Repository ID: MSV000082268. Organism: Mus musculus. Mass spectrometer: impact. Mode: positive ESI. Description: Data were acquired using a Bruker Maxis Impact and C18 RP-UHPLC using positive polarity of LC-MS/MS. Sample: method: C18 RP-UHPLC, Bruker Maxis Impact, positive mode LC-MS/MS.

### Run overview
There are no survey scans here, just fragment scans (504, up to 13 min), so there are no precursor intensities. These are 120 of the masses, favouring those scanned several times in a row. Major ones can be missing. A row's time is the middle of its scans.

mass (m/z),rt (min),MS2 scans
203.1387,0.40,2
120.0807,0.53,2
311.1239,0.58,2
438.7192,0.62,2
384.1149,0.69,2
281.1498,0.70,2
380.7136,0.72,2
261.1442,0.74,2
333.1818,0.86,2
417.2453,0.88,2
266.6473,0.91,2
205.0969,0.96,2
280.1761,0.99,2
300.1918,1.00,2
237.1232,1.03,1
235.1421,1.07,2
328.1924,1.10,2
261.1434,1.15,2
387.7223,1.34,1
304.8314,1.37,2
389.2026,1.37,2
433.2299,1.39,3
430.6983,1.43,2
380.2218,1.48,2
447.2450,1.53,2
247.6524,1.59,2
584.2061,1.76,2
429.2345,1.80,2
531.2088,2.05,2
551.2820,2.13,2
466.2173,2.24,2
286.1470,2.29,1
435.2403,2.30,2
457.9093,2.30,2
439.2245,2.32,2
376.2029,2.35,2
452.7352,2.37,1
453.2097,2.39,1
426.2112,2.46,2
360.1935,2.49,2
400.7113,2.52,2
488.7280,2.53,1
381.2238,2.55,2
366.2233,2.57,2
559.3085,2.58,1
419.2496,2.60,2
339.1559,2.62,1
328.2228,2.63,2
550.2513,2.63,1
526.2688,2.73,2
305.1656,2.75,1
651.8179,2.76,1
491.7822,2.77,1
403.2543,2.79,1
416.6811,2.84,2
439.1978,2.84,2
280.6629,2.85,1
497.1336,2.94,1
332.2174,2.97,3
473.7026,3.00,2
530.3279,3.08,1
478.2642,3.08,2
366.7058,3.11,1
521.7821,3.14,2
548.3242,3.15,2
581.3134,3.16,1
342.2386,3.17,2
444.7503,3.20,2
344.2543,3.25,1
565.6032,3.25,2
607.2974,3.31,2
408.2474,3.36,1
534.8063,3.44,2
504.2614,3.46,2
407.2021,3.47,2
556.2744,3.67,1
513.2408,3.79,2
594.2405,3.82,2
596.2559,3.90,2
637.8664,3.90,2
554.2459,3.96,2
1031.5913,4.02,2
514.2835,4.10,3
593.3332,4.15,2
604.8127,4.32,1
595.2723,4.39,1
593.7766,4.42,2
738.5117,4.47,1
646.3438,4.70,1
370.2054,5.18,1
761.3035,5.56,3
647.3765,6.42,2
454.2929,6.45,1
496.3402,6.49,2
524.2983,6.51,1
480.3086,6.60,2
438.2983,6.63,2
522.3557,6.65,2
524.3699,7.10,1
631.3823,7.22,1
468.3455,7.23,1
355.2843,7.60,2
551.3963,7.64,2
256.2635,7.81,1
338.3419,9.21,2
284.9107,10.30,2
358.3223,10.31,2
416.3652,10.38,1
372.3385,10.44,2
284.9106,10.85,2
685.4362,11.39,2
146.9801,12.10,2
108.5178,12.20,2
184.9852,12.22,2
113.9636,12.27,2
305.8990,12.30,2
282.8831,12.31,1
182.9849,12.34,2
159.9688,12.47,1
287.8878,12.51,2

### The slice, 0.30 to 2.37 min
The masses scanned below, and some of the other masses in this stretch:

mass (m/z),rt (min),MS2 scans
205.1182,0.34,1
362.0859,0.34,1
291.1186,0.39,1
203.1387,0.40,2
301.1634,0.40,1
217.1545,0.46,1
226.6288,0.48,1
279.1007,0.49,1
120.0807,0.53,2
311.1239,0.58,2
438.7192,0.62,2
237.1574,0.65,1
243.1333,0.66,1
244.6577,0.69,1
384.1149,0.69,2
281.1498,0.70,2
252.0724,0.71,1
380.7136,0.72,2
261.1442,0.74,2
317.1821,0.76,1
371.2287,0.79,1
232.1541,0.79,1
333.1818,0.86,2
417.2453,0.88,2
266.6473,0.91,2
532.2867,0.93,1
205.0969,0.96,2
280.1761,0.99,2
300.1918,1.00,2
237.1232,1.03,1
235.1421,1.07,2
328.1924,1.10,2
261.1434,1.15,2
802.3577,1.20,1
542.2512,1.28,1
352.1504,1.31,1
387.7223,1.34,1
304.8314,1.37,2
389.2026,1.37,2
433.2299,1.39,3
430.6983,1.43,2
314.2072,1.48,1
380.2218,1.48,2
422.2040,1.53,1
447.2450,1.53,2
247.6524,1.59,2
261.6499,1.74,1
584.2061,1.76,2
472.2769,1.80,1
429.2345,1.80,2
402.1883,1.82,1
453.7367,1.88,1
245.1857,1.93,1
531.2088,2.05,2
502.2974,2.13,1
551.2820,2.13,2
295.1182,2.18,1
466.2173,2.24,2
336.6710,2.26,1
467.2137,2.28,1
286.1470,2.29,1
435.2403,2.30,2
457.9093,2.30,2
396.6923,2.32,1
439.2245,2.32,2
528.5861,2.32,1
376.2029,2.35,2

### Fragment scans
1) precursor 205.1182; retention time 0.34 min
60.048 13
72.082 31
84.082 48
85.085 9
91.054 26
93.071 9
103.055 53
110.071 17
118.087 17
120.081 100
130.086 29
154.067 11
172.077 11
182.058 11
Best ion formula, uncertain: C8H17N2O4+. The call may need more than this one scan.

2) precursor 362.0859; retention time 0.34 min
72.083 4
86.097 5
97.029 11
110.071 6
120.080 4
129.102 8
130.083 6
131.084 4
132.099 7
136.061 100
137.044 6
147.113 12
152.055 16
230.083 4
Likely formula C11H16N5O7P ([M+H]+, ion C11H17N5O7P+).
Peak formulas, by exact mass:
  86.097: C5H12N+
  97.029: C5H5O2+
  110.071: C5H8N3+
  136.061: C5H6N5+
Ranked candidates for C11H16N5O7P [M+H]+:
  COP(=O)(O)OCC1OC(n2cnc3c(N)ncnc32)C(O)C1O 11%
  not listed 89%

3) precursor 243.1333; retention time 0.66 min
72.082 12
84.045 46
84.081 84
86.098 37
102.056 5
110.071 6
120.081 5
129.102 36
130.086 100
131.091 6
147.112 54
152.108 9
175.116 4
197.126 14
Ion formula C11H19N2O4+; adduct and structure open.
Peak formulas, by exact mass:
  84.045: C4H6NO+ loss of C7H13NO3
  84.081: C5H10N+ loss of C6H9NO4
  130.086: C6H12NO2+ loss of C5H7NO2
  147.112: C6H15N2O2+ loss of C5H4O2
  152.108: C9H14NO+ loss of C2H5NO3

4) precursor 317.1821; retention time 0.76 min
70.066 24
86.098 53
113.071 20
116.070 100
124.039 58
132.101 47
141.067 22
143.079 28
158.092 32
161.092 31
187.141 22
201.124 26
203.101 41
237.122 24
Likely formula C13H24N4O5 ([M+H]+, ion C13H25N4O5+).
Peak formulas, by exact mass:
  113.071: C5H9N2O+
  116.070: C5H10NO2+
  124.039: C6H6NO2+ loss of C7H19N3O3
  132.101: C6H14NO2+ loss of C7H11N3O3
  158.092: C6H12N3O2+ loss of C7H13NO3
  161.092: C6H13N2O3+ loss of C7H12N2O2
  201.124: C9H17N2O3+ loss of C4H8N2O2
  237.122: C12H17N2O3+

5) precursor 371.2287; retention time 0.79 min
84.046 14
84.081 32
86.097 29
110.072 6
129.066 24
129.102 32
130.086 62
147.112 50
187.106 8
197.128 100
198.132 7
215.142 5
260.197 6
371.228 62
Ion formula C17H31N4O5+; adduct and structure open.
Peak formulas, by exact mass:
  84.081: C5H10N+
  86.097: C5H12N+
  129.066: C5H9N2O2+
  130.086: C6H12NO2+
  147.112: C6H15N2O2+
  197.128: C10H17N2O2+ loss of C7H14N2O3
  215.142: C15H19O+
  260.197: C12H26N3O3+ loss of C5H5NO2
  371.228: precursor
Ranked candidates:
  Pyroglutamylisoleucyllysine, CCC(C)C(NC(=O)C1CCC(=O)N1)C(=O)NC(CCCCN)C(=O)O as [M+H]+ 21%
  PyroGlu-Leu-Lys, CC(C)CC(NC(=O)C1CCC(=O)N1)C(=O)NC(CCCCN)C(=O)O as [M+H]+ 7%
  glutamylisoleucyllysine, CCC(C)C(NC(=O)C(N)CCC(=O)O)C(=O)NC(CCCCN)C(=O)O as [M+H-H2O]+ 4%
  glutamylleucyllysine, CC(C)CC(NC(=O)C(N)CCC(=O)O)C(=O)NC(CCCCN)C(=O)O as [M+H-H2O]+ 4%
  not listed 64%

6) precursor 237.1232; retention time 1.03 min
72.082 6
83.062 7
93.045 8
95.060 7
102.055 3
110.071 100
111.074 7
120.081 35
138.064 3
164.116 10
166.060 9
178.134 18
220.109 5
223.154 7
Likely formula C12H16N2O3 ([M+H]+, ion C12H17N2O3+).

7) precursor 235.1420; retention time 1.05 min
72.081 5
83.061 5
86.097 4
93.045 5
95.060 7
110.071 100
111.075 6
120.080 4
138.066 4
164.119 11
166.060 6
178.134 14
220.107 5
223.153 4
Small ions: 95.060 C5H7N2+, 83.061 C4H7N2+. No formula scored well. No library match.

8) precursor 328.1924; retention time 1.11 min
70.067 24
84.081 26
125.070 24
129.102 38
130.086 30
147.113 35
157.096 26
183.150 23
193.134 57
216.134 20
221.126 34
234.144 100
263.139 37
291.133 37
Small ions: 84.081 C5H10N+. No formula scored well. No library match.

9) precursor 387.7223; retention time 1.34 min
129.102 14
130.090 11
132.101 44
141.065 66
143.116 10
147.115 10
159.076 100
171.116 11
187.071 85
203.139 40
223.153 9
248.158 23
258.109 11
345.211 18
Small ions: 159.076 C6H11N2O3+, 141.065 C6H9N2O2+. No formula scored well. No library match.

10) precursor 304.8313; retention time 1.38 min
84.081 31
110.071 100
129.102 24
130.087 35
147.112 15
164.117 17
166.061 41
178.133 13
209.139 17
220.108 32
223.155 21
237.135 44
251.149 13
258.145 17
Small ions: 84.081 C5H10N+. No formula scored well. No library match.

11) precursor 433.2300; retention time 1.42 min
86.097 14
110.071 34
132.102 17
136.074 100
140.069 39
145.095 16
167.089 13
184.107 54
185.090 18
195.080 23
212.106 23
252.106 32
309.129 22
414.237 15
Likely formula C18H32N4O8 ([M+H]+, ion C18H33N4O8+). A better scan would help confirm this.
Peak formulas, by exact mass:
  86.097: C5H12N+
  110.071: C5H8N3+
  132.102: C6H14NO2+
  136.074: C6H8N4+•
  184.107: C8H14N3O2+
  195.080: C14H11O+
  212.106: C14H14NO+
  252.106: C9H18NO7+ loss of C9H15N3O
  309.129: C11H21N2O8+ loss of C7H12N2
Ranked candidates for C18H32N4O8 [M+H]+:
  CC(C)C(NC(=O)C(NC(=O)C(CCC(=O)O)NC(=O)C(N)CO)C(C)C)C(=O)O (in silico) 15%
  not listed 85%

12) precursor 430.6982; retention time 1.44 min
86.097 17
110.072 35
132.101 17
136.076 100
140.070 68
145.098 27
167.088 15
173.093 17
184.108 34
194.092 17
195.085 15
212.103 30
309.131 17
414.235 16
Small ions: 136.076 C8H10NO+, 86.097 C5H12N+. No formula scored well. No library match.

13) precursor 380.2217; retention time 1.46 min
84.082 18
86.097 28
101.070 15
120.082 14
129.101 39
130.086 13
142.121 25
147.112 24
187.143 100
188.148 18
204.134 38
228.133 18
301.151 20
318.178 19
Small ions: 147.112 C6H15N2O2+, 130.086 C6H12NO2+, 101.070 C4H9N2O+. No formula scored well. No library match.

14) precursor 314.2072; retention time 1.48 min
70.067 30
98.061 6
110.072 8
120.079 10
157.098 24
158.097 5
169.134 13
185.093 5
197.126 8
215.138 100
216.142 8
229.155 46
Best ion formula, uncertain: C15H28N3O4+. This ion alone may not settle the call.
Peak formulas, by exact mass:
  98.061: C5H8NO+
  110.072: C5H8N3+
  157.098: C7H13N2O2+ loss of C8H15NO2
  158.097: C11H12N+
  169.134: C9H17N2O+ loss of C6H11NO3
  215.138: C10H19N2O3+ loss of C5H9NO
  229.155: C11H21N2O3+ loss of C4H7NO

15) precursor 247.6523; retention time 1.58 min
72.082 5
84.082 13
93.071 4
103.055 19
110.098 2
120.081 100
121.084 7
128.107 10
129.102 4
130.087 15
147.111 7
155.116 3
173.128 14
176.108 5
No formula scored well. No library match.

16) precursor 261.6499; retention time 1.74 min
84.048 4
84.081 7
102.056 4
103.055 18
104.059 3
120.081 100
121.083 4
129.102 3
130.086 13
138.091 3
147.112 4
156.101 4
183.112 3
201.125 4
No formula scored well. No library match.

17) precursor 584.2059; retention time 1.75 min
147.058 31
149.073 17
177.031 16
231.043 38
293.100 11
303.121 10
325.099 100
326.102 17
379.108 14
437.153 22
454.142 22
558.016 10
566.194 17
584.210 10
Best ion formula, uncertain: C21H38N5O10S2+.
Peak formulas, by exact mass:
  147.058: C5H11N2OS+
  149.073: C5H13N2OS+
  454.142: C15H28N5O7S2+ loss of C6H10O3
  566.194: C21H36N5O9S2+ loss of H2O
  584.210: precursor

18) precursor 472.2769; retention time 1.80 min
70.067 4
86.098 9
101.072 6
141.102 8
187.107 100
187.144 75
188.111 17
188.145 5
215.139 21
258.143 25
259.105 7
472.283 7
Ion formula C21H38N5O7+; adduct and structure open.
Peak formulas, by exact mass:
  141.102: C7H13N2O+
  187.107: C8H15N2O3+
  187.144: C9H19N2O2+
  215.139: C10H19N2O3+

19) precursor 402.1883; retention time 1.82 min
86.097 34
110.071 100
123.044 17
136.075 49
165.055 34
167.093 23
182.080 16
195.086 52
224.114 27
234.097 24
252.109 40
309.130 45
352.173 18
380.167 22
Small ions: 167.093 C7H11N4O+, 136.075 C8H10NO+, 123.044 C7H7O2+, 110.071 C5H8N3+, 86.097 C5H12N+. No formula scored well. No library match.

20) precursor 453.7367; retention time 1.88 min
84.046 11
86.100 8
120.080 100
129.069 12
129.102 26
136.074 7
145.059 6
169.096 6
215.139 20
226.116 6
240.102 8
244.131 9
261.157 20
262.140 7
No formula scored well. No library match.

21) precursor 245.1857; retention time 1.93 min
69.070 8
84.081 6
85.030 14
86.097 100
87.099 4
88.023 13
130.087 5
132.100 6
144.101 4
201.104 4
[M+H]+ of C12H24N2O3; a weak lead is Leucylleucine, CC(C)CC(N)C(=O)NC(CC(C)C)C(=O)O or something close to it. Class: Carboxylic acids and derivatives.
Peak formulas, by exact mass:
  69.070: C5H9+ loss of C7H16N2O3
  84.081: C5H10N+ loss of C7H15NO3
  86.097: C5H12N+ loss of C7H13NO3
  130.087: C6H12NO2+ loss of C6H13NO
  144.101: C7H14NO2+ loss of C5H11NO
Ranked candidates for C12H24N2O3 [M+H]+:
  Leucylleucine, CC(C)CC(N)C(=O)NC(CC(C)C)C(=O)O 11%
  Isoleucylisoleucine, CCC(C)C(N)C(=O)NC(C(=O)O)C(C)CC 6%
  H-Leu-Ile-OH, CCC(C)C(NC(=O)C(N)CC(C)C)C(=O)O 6%
  H-Ile-Leu-OH, CCC(C)C(N)C(=O)NC(CC(C)C)C(=O)O 3%
  not listed 74%

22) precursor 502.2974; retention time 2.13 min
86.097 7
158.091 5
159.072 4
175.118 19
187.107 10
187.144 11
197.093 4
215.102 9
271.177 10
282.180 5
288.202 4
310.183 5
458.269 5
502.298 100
Likely formula C21H39N7O7 ([M+H]+, ion C21H40N7O7+).
Peak formulas, by exact mass:
  86.097: C5H12N+
  175.118: C6H15N4O2+
  187.107: C8H15N2O3+
  187.144: C9H19N2O2+
  215.102: C9H15N2O4+
  282.180: C14H24N3O3+
  288.202: C12H26N5O3+
  310.183: C9H24N7O5+ loss of C12H16O2
  502.298: precursor

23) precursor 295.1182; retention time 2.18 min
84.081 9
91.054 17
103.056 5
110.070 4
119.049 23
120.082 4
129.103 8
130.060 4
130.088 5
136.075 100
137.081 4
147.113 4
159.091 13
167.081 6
Small ions: 159.091 C10H11N2+, 91.054 C7H7+, 84.081 C5H10N+. No formula scored well. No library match.

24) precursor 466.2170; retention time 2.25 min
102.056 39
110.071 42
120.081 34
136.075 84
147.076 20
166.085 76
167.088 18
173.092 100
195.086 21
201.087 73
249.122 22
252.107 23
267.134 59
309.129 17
Small ions: 173.092 C7H13N2O3+, 147.076 C5H11N2O3+, 110.071 C5H8N3+. No formula scored well. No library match.

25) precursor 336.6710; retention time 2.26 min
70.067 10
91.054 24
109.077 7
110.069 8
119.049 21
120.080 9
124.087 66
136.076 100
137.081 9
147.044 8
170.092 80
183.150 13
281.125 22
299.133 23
Small ions: 136.076 C8H10NO+, 124.087 C6H10N3+, 91.054 C7H7+. No formula scored well. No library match.

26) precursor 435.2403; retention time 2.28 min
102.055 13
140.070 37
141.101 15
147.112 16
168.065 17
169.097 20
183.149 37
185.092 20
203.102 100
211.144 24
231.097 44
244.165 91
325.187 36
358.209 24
Reads as magnesium adduct ion (MgC15H38N3O8Na+).

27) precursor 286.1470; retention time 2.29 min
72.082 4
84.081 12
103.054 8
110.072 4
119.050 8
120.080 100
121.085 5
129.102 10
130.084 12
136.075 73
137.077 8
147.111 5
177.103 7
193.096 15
Candidate ion formulas, none certain: C14H24NO3S+ 0.50. The first would be C14H23NO3S as [M+H]+. Under C14H24NO3S+: peaks explained: 136.075 C8H10NO+, 119.050 C8H7O+, 103.054 C8H7+, 84.081 C5H10N+, 72.082 C4H10N+. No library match.

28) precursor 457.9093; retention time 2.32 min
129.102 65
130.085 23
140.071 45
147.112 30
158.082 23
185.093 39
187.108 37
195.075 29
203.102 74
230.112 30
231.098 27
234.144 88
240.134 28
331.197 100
Small ions: 140.071 C7H10NO2+. No formula scored well. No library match.

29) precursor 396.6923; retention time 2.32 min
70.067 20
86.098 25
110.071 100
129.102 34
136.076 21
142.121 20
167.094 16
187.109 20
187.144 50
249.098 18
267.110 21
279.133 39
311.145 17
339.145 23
Small ions: 136.076 C8H10NO+, 110.071 C5H8N3+. No formula scored well. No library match.

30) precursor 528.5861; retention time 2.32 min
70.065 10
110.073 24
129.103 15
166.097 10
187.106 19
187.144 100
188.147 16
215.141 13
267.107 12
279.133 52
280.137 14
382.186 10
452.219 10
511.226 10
Small ions: 166.097 C8H12N3O+, 70.065 C4H8N+. No formula scored well. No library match.

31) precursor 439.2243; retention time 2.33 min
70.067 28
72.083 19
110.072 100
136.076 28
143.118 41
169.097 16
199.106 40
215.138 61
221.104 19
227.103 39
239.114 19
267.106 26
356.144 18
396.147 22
Small ions: 169.097 C8H13N2O2+, 143.118 C7H15N2O+. No formula scored well. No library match.

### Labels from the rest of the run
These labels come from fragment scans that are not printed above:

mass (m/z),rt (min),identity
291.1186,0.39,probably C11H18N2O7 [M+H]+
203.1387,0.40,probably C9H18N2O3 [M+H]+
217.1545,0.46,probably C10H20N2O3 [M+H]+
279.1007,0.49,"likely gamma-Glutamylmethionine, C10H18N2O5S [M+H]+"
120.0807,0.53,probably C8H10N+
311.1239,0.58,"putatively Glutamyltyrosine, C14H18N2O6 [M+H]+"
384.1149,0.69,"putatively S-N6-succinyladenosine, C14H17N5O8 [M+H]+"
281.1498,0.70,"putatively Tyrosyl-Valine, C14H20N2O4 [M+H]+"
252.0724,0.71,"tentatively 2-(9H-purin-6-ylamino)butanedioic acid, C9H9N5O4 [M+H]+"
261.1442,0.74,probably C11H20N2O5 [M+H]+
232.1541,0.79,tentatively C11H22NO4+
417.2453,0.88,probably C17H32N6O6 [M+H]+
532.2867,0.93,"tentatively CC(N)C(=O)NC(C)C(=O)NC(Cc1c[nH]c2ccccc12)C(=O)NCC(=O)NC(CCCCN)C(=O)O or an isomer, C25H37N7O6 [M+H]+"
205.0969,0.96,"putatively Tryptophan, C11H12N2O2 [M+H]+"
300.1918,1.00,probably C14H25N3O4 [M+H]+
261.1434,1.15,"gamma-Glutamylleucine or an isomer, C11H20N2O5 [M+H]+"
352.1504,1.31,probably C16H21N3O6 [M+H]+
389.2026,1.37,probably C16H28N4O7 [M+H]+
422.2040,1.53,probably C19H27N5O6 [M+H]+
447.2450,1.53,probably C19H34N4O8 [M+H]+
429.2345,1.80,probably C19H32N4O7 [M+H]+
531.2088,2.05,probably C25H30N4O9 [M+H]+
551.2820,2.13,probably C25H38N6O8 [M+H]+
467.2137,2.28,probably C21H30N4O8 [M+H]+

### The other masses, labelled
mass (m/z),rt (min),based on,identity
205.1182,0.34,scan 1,tentatively C8H17N2O4+
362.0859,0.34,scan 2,probably C11H16N5O7P [M+H]+
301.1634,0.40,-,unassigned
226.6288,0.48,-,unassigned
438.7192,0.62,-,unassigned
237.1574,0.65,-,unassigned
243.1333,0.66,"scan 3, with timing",probably [M+H-H2O]+ of the molecule that gives 261.1442 (C11H20N2O5)
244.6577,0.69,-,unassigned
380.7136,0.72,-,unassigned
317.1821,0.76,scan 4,probably C13H24N4O5 [M+H]+
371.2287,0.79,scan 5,C17H31N4O5+
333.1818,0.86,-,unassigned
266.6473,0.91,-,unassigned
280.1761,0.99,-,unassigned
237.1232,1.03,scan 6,probably C12H16N2O3 [M+H]+
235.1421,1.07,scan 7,unassigned
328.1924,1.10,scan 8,unassigned
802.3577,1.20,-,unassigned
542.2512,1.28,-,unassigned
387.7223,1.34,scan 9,unassigned
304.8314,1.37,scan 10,unassigned
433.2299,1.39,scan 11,probably C18H32N4O8 [M+H]+
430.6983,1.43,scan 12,unassigned
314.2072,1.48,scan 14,tentatively C15H28N3O4+
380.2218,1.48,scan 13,unassigned
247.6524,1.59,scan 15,unassigned
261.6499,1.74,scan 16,unassigned
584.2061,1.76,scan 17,tentatively C21H38N5O10S2+
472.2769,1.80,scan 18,C21H38N5O7+
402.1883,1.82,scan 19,unassigned
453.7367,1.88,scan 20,unassigned
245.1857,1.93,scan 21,"tentatively Leucylleucine or an isomer, C12H24N2O3 [M+H]+"
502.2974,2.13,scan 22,probably C21H39N7O7 [M+H]+
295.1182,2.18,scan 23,unassigned
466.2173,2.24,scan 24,unassigned
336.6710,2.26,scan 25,unassigned
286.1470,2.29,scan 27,unassigned
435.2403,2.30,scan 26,probably a magnesium adduct ion
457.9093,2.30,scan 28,unassigned
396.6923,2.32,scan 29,unassigned
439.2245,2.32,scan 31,unassigned
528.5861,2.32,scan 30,unassigned
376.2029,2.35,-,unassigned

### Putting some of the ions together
- At 0.74 min, 2 masses probably come from one molecule, C11H20N2O5: 261.1442 [M+H]+ and 243.1333 [M+H-H2O]+.